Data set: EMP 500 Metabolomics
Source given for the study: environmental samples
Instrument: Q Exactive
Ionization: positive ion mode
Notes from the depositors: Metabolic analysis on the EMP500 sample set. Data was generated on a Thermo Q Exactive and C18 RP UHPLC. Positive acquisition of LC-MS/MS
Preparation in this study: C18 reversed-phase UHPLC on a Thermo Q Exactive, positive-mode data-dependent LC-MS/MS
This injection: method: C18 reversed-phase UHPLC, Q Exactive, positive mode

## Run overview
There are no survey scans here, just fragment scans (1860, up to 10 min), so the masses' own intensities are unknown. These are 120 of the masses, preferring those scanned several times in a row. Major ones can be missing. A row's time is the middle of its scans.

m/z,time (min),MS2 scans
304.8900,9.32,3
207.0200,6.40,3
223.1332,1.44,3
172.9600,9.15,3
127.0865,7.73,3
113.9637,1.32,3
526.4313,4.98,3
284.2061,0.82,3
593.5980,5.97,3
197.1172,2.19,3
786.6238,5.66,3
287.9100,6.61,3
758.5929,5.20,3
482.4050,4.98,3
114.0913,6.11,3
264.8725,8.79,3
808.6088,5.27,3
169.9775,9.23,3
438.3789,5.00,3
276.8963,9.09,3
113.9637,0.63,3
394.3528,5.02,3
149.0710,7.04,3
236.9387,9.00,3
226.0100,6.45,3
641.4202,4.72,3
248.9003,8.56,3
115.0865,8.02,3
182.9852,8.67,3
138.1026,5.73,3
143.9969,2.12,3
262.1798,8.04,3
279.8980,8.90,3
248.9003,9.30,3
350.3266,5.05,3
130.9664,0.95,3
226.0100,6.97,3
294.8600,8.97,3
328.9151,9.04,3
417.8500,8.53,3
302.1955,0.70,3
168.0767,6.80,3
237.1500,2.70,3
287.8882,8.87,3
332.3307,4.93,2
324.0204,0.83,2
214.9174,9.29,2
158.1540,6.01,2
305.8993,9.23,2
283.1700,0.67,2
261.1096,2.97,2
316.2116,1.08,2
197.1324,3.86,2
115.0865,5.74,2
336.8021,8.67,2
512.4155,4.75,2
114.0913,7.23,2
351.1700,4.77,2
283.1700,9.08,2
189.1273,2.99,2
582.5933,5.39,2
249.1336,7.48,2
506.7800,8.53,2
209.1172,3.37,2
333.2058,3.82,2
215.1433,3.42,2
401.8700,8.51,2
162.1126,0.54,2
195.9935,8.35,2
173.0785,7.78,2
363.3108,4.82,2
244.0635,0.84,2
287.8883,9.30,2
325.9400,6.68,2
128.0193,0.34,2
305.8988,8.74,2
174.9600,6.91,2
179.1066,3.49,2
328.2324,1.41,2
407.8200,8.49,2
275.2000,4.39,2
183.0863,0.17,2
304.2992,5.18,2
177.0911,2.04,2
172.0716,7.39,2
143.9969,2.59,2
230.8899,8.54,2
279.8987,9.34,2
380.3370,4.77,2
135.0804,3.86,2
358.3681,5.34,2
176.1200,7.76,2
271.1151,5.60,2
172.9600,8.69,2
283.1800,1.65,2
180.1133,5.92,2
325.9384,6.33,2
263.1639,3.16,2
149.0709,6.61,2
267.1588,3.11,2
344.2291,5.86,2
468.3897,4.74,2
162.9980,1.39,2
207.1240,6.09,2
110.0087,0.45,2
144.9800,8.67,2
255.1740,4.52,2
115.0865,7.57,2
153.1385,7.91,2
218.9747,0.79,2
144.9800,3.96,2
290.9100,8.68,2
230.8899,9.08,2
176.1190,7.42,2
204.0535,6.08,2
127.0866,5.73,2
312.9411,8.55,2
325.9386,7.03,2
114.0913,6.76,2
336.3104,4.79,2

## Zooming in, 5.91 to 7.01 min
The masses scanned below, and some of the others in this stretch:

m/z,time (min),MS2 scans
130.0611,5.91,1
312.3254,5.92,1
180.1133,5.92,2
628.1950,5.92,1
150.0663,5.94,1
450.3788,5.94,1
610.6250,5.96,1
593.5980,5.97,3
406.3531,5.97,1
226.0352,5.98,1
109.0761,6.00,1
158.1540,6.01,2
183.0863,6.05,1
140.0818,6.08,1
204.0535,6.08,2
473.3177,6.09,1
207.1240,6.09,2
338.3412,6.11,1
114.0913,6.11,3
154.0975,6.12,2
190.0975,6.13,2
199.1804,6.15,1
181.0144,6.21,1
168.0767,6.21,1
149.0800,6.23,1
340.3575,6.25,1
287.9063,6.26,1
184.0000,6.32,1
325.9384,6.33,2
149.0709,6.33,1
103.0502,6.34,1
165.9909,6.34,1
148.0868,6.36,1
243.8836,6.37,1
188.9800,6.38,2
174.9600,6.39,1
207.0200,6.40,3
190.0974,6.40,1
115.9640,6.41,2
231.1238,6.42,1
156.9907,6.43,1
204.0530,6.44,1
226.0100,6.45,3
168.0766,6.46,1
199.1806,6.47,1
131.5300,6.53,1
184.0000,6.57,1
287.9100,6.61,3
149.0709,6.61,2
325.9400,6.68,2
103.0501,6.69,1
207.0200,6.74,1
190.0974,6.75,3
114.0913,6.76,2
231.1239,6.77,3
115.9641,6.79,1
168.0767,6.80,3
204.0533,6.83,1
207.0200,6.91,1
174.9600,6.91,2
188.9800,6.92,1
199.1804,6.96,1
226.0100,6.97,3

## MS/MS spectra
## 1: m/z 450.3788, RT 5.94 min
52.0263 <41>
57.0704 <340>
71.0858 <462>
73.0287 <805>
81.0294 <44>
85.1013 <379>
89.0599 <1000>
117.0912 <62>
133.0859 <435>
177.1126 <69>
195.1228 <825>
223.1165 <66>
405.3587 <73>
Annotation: Ion C24H52NO6+, likely [M+NH4]+ of C24H48O6; structure open. Estimated probability 0.98. Class: Carboxylic acids and derivatives.
Assigned peaks:
  57.0704 = C4H9+
  71.0858 = C5H11+
  73.0287 = C3H5O2+
  85.1013 = C6H13+
  117.0912 = C6H13O2+
  195.1228 = C8H19O5+
  405.3587 = C23H49O5+
Candidates for C24H48O6 [M+NH4]+, with the chance of each:
  CCCCCCCCCCCCCCCOCCOCCOCCOCCOC=O (in silico): 0.20
  not listed: 0.80

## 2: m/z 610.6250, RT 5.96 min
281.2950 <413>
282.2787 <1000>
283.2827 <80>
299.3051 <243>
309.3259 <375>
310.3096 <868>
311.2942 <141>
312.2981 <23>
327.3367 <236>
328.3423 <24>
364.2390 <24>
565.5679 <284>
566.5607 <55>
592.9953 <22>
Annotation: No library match. Formula candidates: C38H80N3O2+ 0.83. The first would be C38H79N3O2 as [M+H]+. Assuming C38H80N3O2+: fragments: 566.5607 C35H72N3O2+, 565.5679 C36H73N2O2+, 327.3367 C20H43N2O+, 311.2942 C20H39O2+, 310.3096 C20H40NO+, 309.3259 C20H41N2+, 299.3051 C18H39N2O+, 282.2787 C18H36NO+, 281.2950 C18H37N2+. Mass differences fit C2H7N to 565.5679.

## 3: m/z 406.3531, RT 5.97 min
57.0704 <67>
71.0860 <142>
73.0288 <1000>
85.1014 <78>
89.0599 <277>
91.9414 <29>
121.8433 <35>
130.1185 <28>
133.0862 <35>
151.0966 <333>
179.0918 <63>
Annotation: Ion C22H48NO5+, likely [M+NH4]+ of C22H44O5; structure open. Estimated probability 0.92.
Assigned peaks:
  57.0704 = C4H9+
  71.0860 = C5H11+
  73.0288 = C3H5O2+
  85.1014 = C6H13+
  151.0966 = C6H15O4+
  179.0918 = C7H15O5+
Candidates for C22H44O5 [M+NH4]+, with the chance of each:
  CCCCCCCCCCCCCCCOCCOCCOCCOC=O (in silico): 0.16
  not listed: 0.84

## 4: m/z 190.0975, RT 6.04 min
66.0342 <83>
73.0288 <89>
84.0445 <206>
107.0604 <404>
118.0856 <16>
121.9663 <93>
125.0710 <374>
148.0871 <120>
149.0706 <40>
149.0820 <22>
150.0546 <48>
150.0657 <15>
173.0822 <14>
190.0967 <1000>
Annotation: Ion formula C10H12N3O+; adduct and structure open. Estimated probability 0.99.
Assigned peaks:
  66.0342 = C4H4N+
  84.0445 = C4H6NO+
  107.0604 = C6H7N2+
  125.0710 = C6H9N2O+
  148.0871 = C8H10N3+
  149.0706 = C8H9N2O+
  190.0967 = C10H12N3O+ precursor

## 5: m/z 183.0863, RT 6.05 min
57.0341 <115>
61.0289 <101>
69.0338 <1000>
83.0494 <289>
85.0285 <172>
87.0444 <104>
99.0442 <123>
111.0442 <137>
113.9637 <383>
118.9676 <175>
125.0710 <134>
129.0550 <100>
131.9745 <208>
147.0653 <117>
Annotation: Ion C6H15O6+, likely [M+H]+ of C6H14O6; structure open. Estimated probability 0.99.
Assigned peaks:
  57.0341 = C3H5O+
  61.0289 = C2H5O2+
  69.0338 = C4H5O+
  83.0494 = C5H7O+
  85.0285 = C4H5O2+
  87.0444 = C4H7O2+
  99.0442 = C5H7O2+
  111.0442 = C6H7O2+
  129.0550 = C6H9O3+
  147.0653 = C6H11O4+
Candidates for C6H14O6 [M+H]+, with the chance of each:
  Mannitol, OCC(O)C(O)C(O)C(O)CO: 0.47
  not listed: 0.53

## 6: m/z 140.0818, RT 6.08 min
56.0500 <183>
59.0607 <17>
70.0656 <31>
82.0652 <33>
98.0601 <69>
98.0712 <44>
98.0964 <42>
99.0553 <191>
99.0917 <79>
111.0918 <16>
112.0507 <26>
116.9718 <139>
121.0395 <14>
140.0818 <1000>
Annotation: Ion formula C6H10N3O+; adduct and structure open. Estimated probability 0.99.
Assigned peaks:
  56.0500 = C3H6N+
  59.0607 = C2H7N2+
  70.0656 = C4H8N+
  82.0652 = C5H8N+
  98.0601 = C5H8NO+
  98.0712 = C4H8N3+
  99.0553 = C4H7N2O+
  112.0507 = C4H6N3O+
  140.0818 = C6H10N3O+ precursor

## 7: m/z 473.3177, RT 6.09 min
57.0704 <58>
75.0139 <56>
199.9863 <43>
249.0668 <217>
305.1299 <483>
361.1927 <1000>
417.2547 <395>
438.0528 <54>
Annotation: Ion C29H46O3P+, likely [M+H]+ of C29H45O3P; structure open. Estimated probability 0.91. Class: Benzene and substituted derivatives.
Assigned peaks:
  57.0704 = C4H9+
  249.0668 = C13H14O3P+
  305.1299 = C17H22O3P+
  361.1927 = C21H30O3P+
  417.2547 = C25H38O3P+
Candidates for C29H45O3P [M+H]+, with the chance of each:
  CC(C)(C)c1ccc(OP(C)(=O)Oc2ccc(C(C)(C)C)cc2C(C)(C)C)c(C(C)(C)C)c1: 0.25
  bis(2,4-ditert-butylphenyl) methyl phosphite, COP(Oc1ccc(C(C)(C)C)cc1C(C)(C)C)Oc1ccc(C(C)(C)C)cc1C(C)(C)C: 0.14
  Cc1cc(C(C)(C)C)c(OP(O)Oc2ccc(C(C)(C)C)cc2C(C)(C)C)c(C(C)(C)C)c1: 0.11
  not listed: 0.50

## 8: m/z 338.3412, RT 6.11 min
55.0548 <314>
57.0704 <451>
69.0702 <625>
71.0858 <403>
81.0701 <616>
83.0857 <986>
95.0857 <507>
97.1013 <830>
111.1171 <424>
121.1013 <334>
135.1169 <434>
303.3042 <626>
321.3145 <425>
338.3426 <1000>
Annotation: [M+H]+ of FA 22:1 amide, C22H43NO; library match, given at the level the spectrum supports. Compound class: fatty acid amide.
Assigned peaks:
  55.0548 = C4H7+
  57.0704 = C4H9+
  69.0702 = C5H9+
  71.0858 = C5H11+
  81.0701 = C6H9+
  83.0857 = C6H11+
  95.0857 = C7H11+
  97.1013 = C7H13+
  111.1171 = C8H15+
  121.1013 = C9H13+
  135.1169 = C10H15+
  303.3042 = C22H39+
  321.3145 = C22H41O+
  338.3426 = C22H44NO+ precursor

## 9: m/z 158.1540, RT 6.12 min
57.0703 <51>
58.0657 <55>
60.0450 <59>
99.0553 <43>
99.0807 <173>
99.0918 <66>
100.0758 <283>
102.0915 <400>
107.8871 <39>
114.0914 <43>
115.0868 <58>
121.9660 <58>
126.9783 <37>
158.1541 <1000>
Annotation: Ion C9H20NO+, likely [M+H]+ of C9H19NO; structure open. Estimated probability 0.90.
Assigned peaks:
  57.0703 = C4H9+
  58.0657 = C3H8N+
  60.0450 = C2H6NO+
  99.0807 = C6H11O+
  100.0758 = C5H10NO+
  102.0915 = C5H12NO+
  114.0914 = C6H12NO+
  158.1541 = C9H20NO+ precursor
Candidates for C9H19NO [M+H]+, with the chance of each:
  N,N-dibutylformamide, CCCCN(C=O)CCCC: 0.08
  N-heptylacetamide, CCCCCCCNC(C)=O: 0.05
  3-methyl-N-propylpentanamide, CCCNC(=O)CC(C)CC: 0.05
  not listed: 0.82

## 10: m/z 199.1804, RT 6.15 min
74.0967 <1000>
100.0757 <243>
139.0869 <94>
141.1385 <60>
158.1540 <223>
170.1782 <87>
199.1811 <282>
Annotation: Ion C11H23N2O+, likely [M+H]+ of C11H22N2O; structure open. Estimated probability 0.85.
Assigned peaks:
  74.0967 = C4H12N+
  100.0757 = C5H10NO+
  141.1385 = C8H17N2+
  158.1540 = C9H20NO+
  199.1811 = C11H23N2O+ precursor
Candidates for C11H22N2O [M+H]+, with the chance of each:
  3-cyclohexyl-1,1-diethylurea, CCN(CC)C(=O)NC1CCCCC1: 0.36
  not listed: 0.64

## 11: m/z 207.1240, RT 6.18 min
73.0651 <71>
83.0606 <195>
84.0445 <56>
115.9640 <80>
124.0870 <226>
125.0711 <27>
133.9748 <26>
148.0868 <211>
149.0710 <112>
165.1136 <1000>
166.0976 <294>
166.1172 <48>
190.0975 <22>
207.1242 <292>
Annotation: Ion C10H15N4O+, likely [M+H]+ of C10H14N4O; structure open. Estimated probability 0.80.
Assigned peaks:
  73.0651 = C4H9O+
  83.0606 = C4H7N2+
  84.0445 = C4H6NO+
  124.0870 = C6H10N3+
  148.0868 = C8H10N3+
  149.0710 = C8H9N2O+
  165.1136 = C8H13N4+
  166.0976 = C8H12N3O+
  207.1242 = C10H15N4O+ precursor

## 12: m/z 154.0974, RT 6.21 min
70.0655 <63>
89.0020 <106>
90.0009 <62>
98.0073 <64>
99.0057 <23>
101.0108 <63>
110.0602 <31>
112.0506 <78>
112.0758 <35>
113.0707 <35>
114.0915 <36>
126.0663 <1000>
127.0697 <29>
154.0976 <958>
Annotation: Ion formula C7H12N3O+; adduct and structure open. Estimated probability 1.00.
Assigned peaks:
  70.0655 = C4H8N+
  112.0506 = C4H6N3O+
  126.0663 = C5H8N3O+
  154.0976 = C7H12N3O+ precursor

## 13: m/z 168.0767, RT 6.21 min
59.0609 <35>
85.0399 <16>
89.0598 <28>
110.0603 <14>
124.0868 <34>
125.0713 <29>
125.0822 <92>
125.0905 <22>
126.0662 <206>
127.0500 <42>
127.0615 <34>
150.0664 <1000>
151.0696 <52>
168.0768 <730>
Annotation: Ion C7H10N3O2+, likely [M+H]+ of C7H9N3O2; structure open. Estimated probability 0.97.
Assigned peaks:
  126.0662 = C5H8N3O+
  127.0500 = C5H7N2O2+
  150.0664 = C7H8N3O+
  168.0768 = C7H10N3O2+ precursor
Candidates for C7H9N3O2 [M+H]+, with the chance of each:
  N-(6-methoxypyrimidin-4-yl)acetamide, COc1cc(NC(C)=O)ncn1: 0.06
  CC(=O)c1c(N)nc(C)[nH]c1=O (in silico): 0.04
  N-(2-methyl-6-oxo-1H-pyrimidin-4-yl)acetamide, CC(=O)Nc1cc(=O)[nH]c(C)n1 (in silico): 0.03
  not listed: 0.87

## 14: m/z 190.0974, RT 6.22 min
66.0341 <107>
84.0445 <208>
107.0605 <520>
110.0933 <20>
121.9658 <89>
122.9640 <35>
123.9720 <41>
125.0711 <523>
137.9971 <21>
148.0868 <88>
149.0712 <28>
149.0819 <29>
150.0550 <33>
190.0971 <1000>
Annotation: Ion C10H12N3O+, likely [M+H]+ of C10H11N3O; structure open. Estimated probability 0.91.
Assigned peaks:
  66.0341 = C4H4N+
  84.0445 = C4H6NO+
  107.0605 = C6H7N2+
  125.0711 = C6H9N2O+
  148.0868 = C8H10N3+
  149.0712 = C8H9N2O+
  190.0971 = C10H12N3O+ precursor
Candidates for C10H11N3O [M+H]+, with the chance of each:
  Cc1cc(C)n2c(=O)cc(C)nc2n1 (in silico): 0.20
  not listed: 0.80

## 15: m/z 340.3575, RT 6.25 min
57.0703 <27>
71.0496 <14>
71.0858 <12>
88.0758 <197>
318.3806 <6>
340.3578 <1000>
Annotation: Ion C22H46NO+, likely [M+H]+ of C22H45NO; structure open. Estimated probability 0.99.
Assigned peaks:
  57.0703 = C4H9+
  71.0496 = C4H7O+
  71.0858 = C5H11+
  88.0758 = C4H10NO+
  340.3578 = C22H46NO+ precursor
Candidates for C22H45NO [M+H]+, with the chance of each:
  N-octadecylbutanamide, CCCCCCCCCCCCCCCCCCNC(=O)CCC: 0.47
  2-methyl-N-octadecylpropanamide, CCCCCCCCCCCCCCCCCCNC(=O)C(C)C: 0.04
  not listed: 0.49

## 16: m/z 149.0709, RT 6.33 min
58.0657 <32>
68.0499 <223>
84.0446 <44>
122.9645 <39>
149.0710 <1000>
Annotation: Ion formula C8H9N2O+; adduct and structure open. Estimated probability 0.97.
Assigned peaks:
  68.0499 = C4H6N+
  84.0446 = C4H6NO+
  149.0710 = C8H9N2O+ precursor
Candidates for C8H8N2O [M+H]+, with the chance of each:
  N-prop-2-ynyl-1H-pyrrole-2-carboxamide, C#CCNC(=O)c1ccc[nH]1: 0.24
  not listed: 0.76

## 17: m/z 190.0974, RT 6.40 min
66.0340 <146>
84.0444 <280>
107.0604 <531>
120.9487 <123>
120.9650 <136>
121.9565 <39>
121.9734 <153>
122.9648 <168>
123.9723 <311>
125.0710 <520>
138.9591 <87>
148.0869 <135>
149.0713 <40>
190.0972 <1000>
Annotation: Ion C10H12N3O+, likely [M+H]+ of C10H11N3O; structure open. Estimated probability 0.92.
Assigned peaks:
  66.0340 = C4H4N+
  84.0444 = C4H6NO+
  107.0604 = C6H7N2+
  125.0710 = C6H9N2O+
  148.0869 = C8H10N3+
  149.0713 = C8H9N2O+
  190.0972 = C10H12N3O+ precursor
Candidates for C10H11N3O [M+H]+, with the chance of each:
  Cc1cc(C)n2c(=O)cc(C)nc2n1 (in silico): 0.20
  not listed: 0.80

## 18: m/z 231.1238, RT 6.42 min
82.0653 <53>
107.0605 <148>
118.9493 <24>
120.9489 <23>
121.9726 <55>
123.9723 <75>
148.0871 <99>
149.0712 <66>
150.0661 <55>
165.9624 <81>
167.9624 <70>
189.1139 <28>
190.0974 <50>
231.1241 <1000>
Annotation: Ion formula C12H15N4O+; adduct and structure open. Estimated probability 0.97.
Assigned peaks:
  82.0653 = C5H8N+
  107.0605 = C6H7N2+
  148.0871 = C8H10N3+
  149.0712 = C8H9N2O+
  150.0661 = C7H8N3O+
  189.1139 = C10H13N4+
  190.0974 = C10H12N3O+
  231.1241 = C12H15N4O+ precursor

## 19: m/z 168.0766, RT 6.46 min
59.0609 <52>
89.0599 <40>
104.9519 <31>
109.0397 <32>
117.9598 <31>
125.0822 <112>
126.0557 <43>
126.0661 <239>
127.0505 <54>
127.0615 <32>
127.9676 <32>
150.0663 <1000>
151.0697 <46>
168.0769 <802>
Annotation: Ion C7H10N3O2+, likely [M+H]+ of C7H9N3O2; structure open. Estimated probability 0.96.
Assigned peaks:
  59.0609 = C2H7N2+
  126.0557 = C6H8NO2+
  126.0661 = C5H8N3O+
  127.0505 = C5H7N2O2+
  150.0663 = C7H8N3O+
  168.0769 = C7H10N3O2+ precursor
Candidates for C7H9N3O2 [M+H]+, with the chance of each:
  N-(6-methoxypyrimidin-4-yl)acetamide, COc1cc(NC(C)=O)ncn1: 0.06
  CC(=O)c1c(N)nc(C)[nH]c1=O (in silico): 0.04
  N-(2-methyl-6-oxo-1H-pyrimidin-4-yl)acetamide, CC(=O)Nc1cc(=O)[nH]c(C)n1 (in silico): 0.03
  not listed: 0.87

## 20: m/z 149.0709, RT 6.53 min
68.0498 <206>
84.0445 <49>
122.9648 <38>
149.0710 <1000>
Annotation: Ion formula C8H9N2O+; adduct and structure open. Estimated probability 0.97.
Assigned peaks:
  68.0498 = C4H6N+
  84.0445 = C4H6NO+
  149.0710 = C8H9N2O+ precursor
Candidates for C8H8N2O [M+H]+, with the chance of each:
  N-prop-2-ynyl-1H-pyrrole-2-carboxamide, C#CCNC(=O)c1ccc[nH]1: 0.24
  not listed: 0.76

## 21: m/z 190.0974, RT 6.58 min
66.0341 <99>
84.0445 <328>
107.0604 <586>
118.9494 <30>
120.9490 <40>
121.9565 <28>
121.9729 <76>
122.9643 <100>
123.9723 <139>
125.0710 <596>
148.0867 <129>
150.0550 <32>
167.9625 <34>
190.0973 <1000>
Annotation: Ion C10H12N3O+, likely [M+H]+ of C10H11N3O; structure open. Estimated probability 0.92.
Assigned peaks:
  66.0341 = C4H4N+
  84.0445 = C4H6NO+
  107.0604 = C6H7N2+
  125.0710 = C6H9N2O+
  148.0867 = C8H10N3+
  190.0973 = C10H12N3O+ precursor
Candidates for C10H11N3O [M+H]+, with the chance of each:
  Cc1cc(C)n2c(=O)cc(C)nc2n1 (in silico): 0.20
  not listed: 0.80

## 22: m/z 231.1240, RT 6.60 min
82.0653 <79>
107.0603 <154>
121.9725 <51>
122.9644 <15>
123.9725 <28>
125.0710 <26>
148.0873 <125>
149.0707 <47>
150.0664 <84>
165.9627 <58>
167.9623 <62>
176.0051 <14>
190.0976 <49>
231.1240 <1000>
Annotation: Ion formula C12H15N4O+; adduct and structure open. Estimated probability 0.97.
Assigned peaks:
  82.0653 = C5H8N+
  107.0603 = C6H7N2+
  125.0710 = C6H9N2O+
  148.0873 = C8H10N3+
  149.0707 = C8H9N2O+
  150.0664 = C7H8N3O+
  190.0976 = C10H12N3O+
  231.1240 = C12H15N4O+ precursor

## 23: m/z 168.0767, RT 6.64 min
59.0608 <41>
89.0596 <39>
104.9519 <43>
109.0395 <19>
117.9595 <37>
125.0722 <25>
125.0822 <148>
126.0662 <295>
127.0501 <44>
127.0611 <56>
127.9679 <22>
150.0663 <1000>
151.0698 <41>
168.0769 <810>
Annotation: Ion C7H10N3O2+, likely [M+H]+ of C7H9N3O2; structure open. Estimated probability 0.96.
Assigned peaks:
  59.0608 = C2H7N2+
  126.0662 = C5H8N3O+
  127.0501 = C5H7N2O2+
  150.0663 = C7H8N3O+
  168.0769 = C7H10N3O2+ precursor
Candidates for C7H9N3O2 [M+H]+, with the chance of each:
  N-(6-methoxypyrimidin-4-yl)acetamide, COc1cc(NC(C)=O)ncn1: 0.06
  CC(=O)c1c(N)nc(C)[nH]c1=O (in silico): 0.04
  N-(2-methyl-6-oxo-1H-pyrimidin-4-yl)acetamide, CC(=O)Nc1cc(=O)[nH]c(C)n1 (in silico): 0.03
  not listed: 0.87

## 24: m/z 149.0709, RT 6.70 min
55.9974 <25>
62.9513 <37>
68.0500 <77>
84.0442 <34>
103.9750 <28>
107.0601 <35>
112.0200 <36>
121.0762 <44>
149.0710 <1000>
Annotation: Ion formula C8H9N2O+; adduct and structure open. Estimated probability 0.99.
Assigned peaks:
  68.0500 = C4H6N+
  84.0442 = C4H6NO+
  107.0601 = C6H7N2+
  121.0762 = C7H9N2+
  149.0710 = C8H9N2O+ precursor

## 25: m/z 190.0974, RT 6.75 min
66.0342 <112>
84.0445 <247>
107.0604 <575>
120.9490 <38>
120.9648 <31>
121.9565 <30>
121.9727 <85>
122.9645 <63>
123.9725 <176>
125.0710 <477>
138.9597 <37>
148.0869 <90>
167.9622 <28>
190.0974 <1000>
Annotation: Ion C10H12N3O+, likely [M+H]+ of C10H11N3O; structure open. Estimated probability 0.92.
Assigned peaks:
  66.0342 = C4H4N+
  84.0445 = C4H6NO+
  107.0604 = C6H7N2+
  125.0710 = C6H9N2O+
  148.0869 = C8H10N3+
  190.0974 = C10H12N3O+ precursor
Candidates for C10H11N3O [M+H]+, with the chance of each:
  Cc1cc(C)n2c(=O)cc(C)nc2n1 (in silico): 0.20
  not listed: 0.80

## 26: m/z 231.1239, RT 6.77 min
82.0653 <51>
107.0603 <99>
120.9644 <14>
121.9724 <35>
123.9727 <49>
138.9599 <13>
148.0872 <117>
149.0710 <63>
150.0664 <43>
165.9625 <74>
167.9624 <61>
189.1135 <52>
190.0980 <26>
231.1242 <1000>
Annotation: Ion C12H15N4O+, likely [M+H]+ of C12H14N4O; structure open. Estimated probability 0.94.
Assigned peaks:
  82.0653 = C5H8N+
  107.0603 = C6H7N2+
  148.0872 = C8H10N3+
  149.0710 = C8H9N2O+
  150.0664 = C7H8N3O+
  189.1135 = C10H13N4+
  190.0980 = C10H12N3O+
  231.1242 = C12H15N4O+ precursor
Candidates for C12H14N4O [M+H]+, with the chance of each:
  Cc1cc(-n2c(C)nc(C)cc2=O)nc(C)n1 (in silico): 0.06
  Cc1cc(N2N=C(C3CC3)CC2=O)nc(C)n1: 0.04
  not listed: 0.90

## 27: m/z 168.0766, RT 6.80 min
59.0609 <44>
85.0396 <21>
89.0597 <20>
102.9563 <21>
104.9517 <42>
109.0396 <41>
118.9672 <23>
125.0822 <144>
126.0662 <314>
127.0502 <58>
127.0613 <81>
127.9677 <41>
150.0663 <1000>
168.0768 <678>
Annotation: Ion C7H10N3O2+, likely [M+H]+ of C7H9N3O2; structure open. Estimated probability 0.97.
Assigned peaks:
  59.0609 = C2H7N2+
  109.0396 = C5H5N2O+
  126.0662 = C5H8N3O+
  127.0502 = C5H7N2O2+
  150.0663 = C7H8N3O+
  168.0768 = C7H10N3O2+ precursor
Candidates for C7H9N3O2 [M+H]+, with the chance of each:
  N-(6-methoxypyrimidin-4-yl)acetamide, COc1cc(NC(C)=O)ncn1: 0.06
  CC(=O)c1c(N)nc(C)[nH]c1=O (in silico): 0.04
  N-(2-methyl-6-oxo-1H-pyrimidin-4-yl)acetamide, CC(=O)Nc1cc(=O)[nH]c(C)n1 (in silico): 0.03
  not listed: 0.87

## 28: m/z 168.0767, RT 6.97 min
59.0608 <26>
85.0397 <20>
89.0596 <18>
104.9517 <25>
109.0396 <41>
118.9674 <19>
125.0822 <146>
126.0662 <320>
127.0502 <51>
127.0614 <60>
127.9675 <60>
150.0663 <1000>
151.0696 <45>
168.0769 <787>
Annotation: Ion C7H10N3O2+, likely [M+H]+ of C7H9N3O2; structure open. Estimated probability 0.97.
Assigned peaks:
  109.0396 = C5H5N2O+
  126.0662 = C5H8N3O+
  127.0502 = C5H7N2O2+
  150.0663 = C7H8N3O+
  168.0769 = C7H10N3O2+ precursor
Candidates for C7H9N3O2 [M+H]+, with the chance of each:
  N-(6-methoxypyrimidin-4-yl)acetamide, COc1cc(NC(C)=O)ncn1: 0.06
  CC(=O)c1c(N)nc(C)[nH]c1=O (in silico): 0.04
  N-(2-methyl-6-oxo-1H-pyrimidin-4-yl)acetamide, CC(=O)Nc1cc(=O)[nH]c(C)n1 (in silico): 0.03
  not listed: 0.87

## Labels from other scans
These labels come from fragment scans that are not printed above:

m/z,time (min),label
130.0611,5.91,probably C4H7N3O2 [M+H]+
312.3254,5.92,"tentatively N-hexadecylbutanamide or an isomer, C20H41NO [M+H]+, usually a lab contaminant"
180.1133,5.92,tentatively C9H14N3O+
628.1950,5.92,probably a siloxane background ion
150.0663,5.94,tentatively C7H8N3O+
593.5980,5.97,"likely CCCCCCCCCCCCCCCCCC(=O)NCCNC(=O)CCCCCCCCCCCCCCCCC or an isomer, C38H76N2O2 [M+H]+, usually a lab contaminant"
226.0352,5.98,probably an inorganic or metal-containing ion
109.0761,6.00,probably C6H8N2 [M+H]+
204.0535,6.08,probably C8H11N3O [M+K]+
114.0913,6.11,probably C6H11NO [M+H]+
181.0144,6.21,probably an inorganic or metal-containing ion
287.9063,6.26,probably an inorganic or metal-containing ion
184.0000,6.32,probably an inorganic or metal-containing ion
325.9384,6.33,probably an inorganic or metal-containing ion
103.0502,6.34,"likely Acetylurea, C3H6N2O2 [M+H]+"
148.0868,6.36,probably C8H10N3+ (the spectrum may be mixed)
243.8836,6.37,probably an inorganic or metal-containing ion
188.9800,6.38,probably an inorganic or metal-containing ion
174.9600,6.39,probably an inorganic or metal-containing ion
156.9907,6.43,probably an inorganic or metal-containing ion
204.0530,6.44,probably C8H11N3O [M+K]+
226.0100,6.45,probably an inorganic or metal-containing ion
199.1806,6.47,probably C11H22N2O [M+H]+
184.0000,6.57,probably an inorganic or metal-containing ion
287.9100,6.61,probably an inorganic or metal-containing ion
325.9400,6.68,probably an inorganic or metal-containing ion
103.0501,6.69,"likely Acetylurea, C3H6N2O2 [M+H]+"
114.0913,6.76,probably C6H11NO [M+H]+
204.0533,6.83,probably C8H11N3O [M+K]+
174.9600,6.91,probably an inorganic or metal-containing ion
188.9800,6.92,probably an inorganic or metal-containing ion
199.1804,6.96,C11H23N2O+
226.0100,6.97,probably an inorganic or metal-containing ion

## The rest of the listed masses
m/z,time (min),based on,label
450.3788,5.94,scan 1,probably C24H48O6 [M+NH4]+
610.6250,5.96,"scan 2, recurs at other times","unknown (perhaps background, or a peak's tail)"
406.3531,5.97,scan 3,probably C22H44O5 [M+NH4]+
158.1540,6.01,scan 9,probably C9H19NO [M+H]+
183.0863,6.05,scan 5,probably C6H14O6 [M+H]+
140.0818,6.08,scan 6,C6H10N3O+
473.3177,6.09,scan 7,probably C29H45O3P [M+H]+
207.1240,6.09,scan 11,probably C10H14N4O [M+H]+
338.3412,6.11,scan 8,"putatively FA 22:1 amide, C22H43NO [M+H]+, usually a lab contaminant"
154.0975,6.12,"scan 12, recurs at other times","C7H12N3O+ (perhaps background, or a peak's tail)"
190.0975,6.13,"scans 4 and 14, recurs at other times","probably C10H11N3O [M+H]+ (perhaps background, or a peak's tail)"
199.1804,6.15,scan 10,probably C11H22N2O [M+H]+
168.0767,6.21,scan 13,probably C7H9N3O2 [M+H]+
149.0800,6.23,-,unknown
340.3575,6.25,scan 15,probably C22H45NO [M+H]+
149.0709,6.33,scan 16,C8H9N2O+
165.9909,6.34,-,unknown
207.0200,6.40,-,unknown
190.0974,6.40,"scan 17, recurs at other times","probably C10H11N3O [M+H]+ (perhaps background, or a peak's tail)"
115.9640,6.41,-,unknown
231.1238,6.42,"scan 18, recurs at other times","C12H15N4O+ (perhaps background, or a peak's tail)"
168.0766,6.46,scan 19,probably C7H9N3O2 [M+H]+
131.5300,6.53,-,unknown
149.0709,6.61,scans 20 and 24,C8H9N2O+
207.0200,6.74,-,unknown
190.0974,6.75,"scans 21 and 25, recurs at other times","probably C10H11N3O [M+H]+ (perhaps background, or a peak's tail)"
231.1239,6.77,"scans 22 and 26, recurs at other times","probably C12H14N4O [M+H]+ (perhaps background, or a peak's tail)"
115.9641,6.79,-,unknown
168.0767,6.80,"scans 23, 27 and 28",probably C7H9N3O2 [M+H]+
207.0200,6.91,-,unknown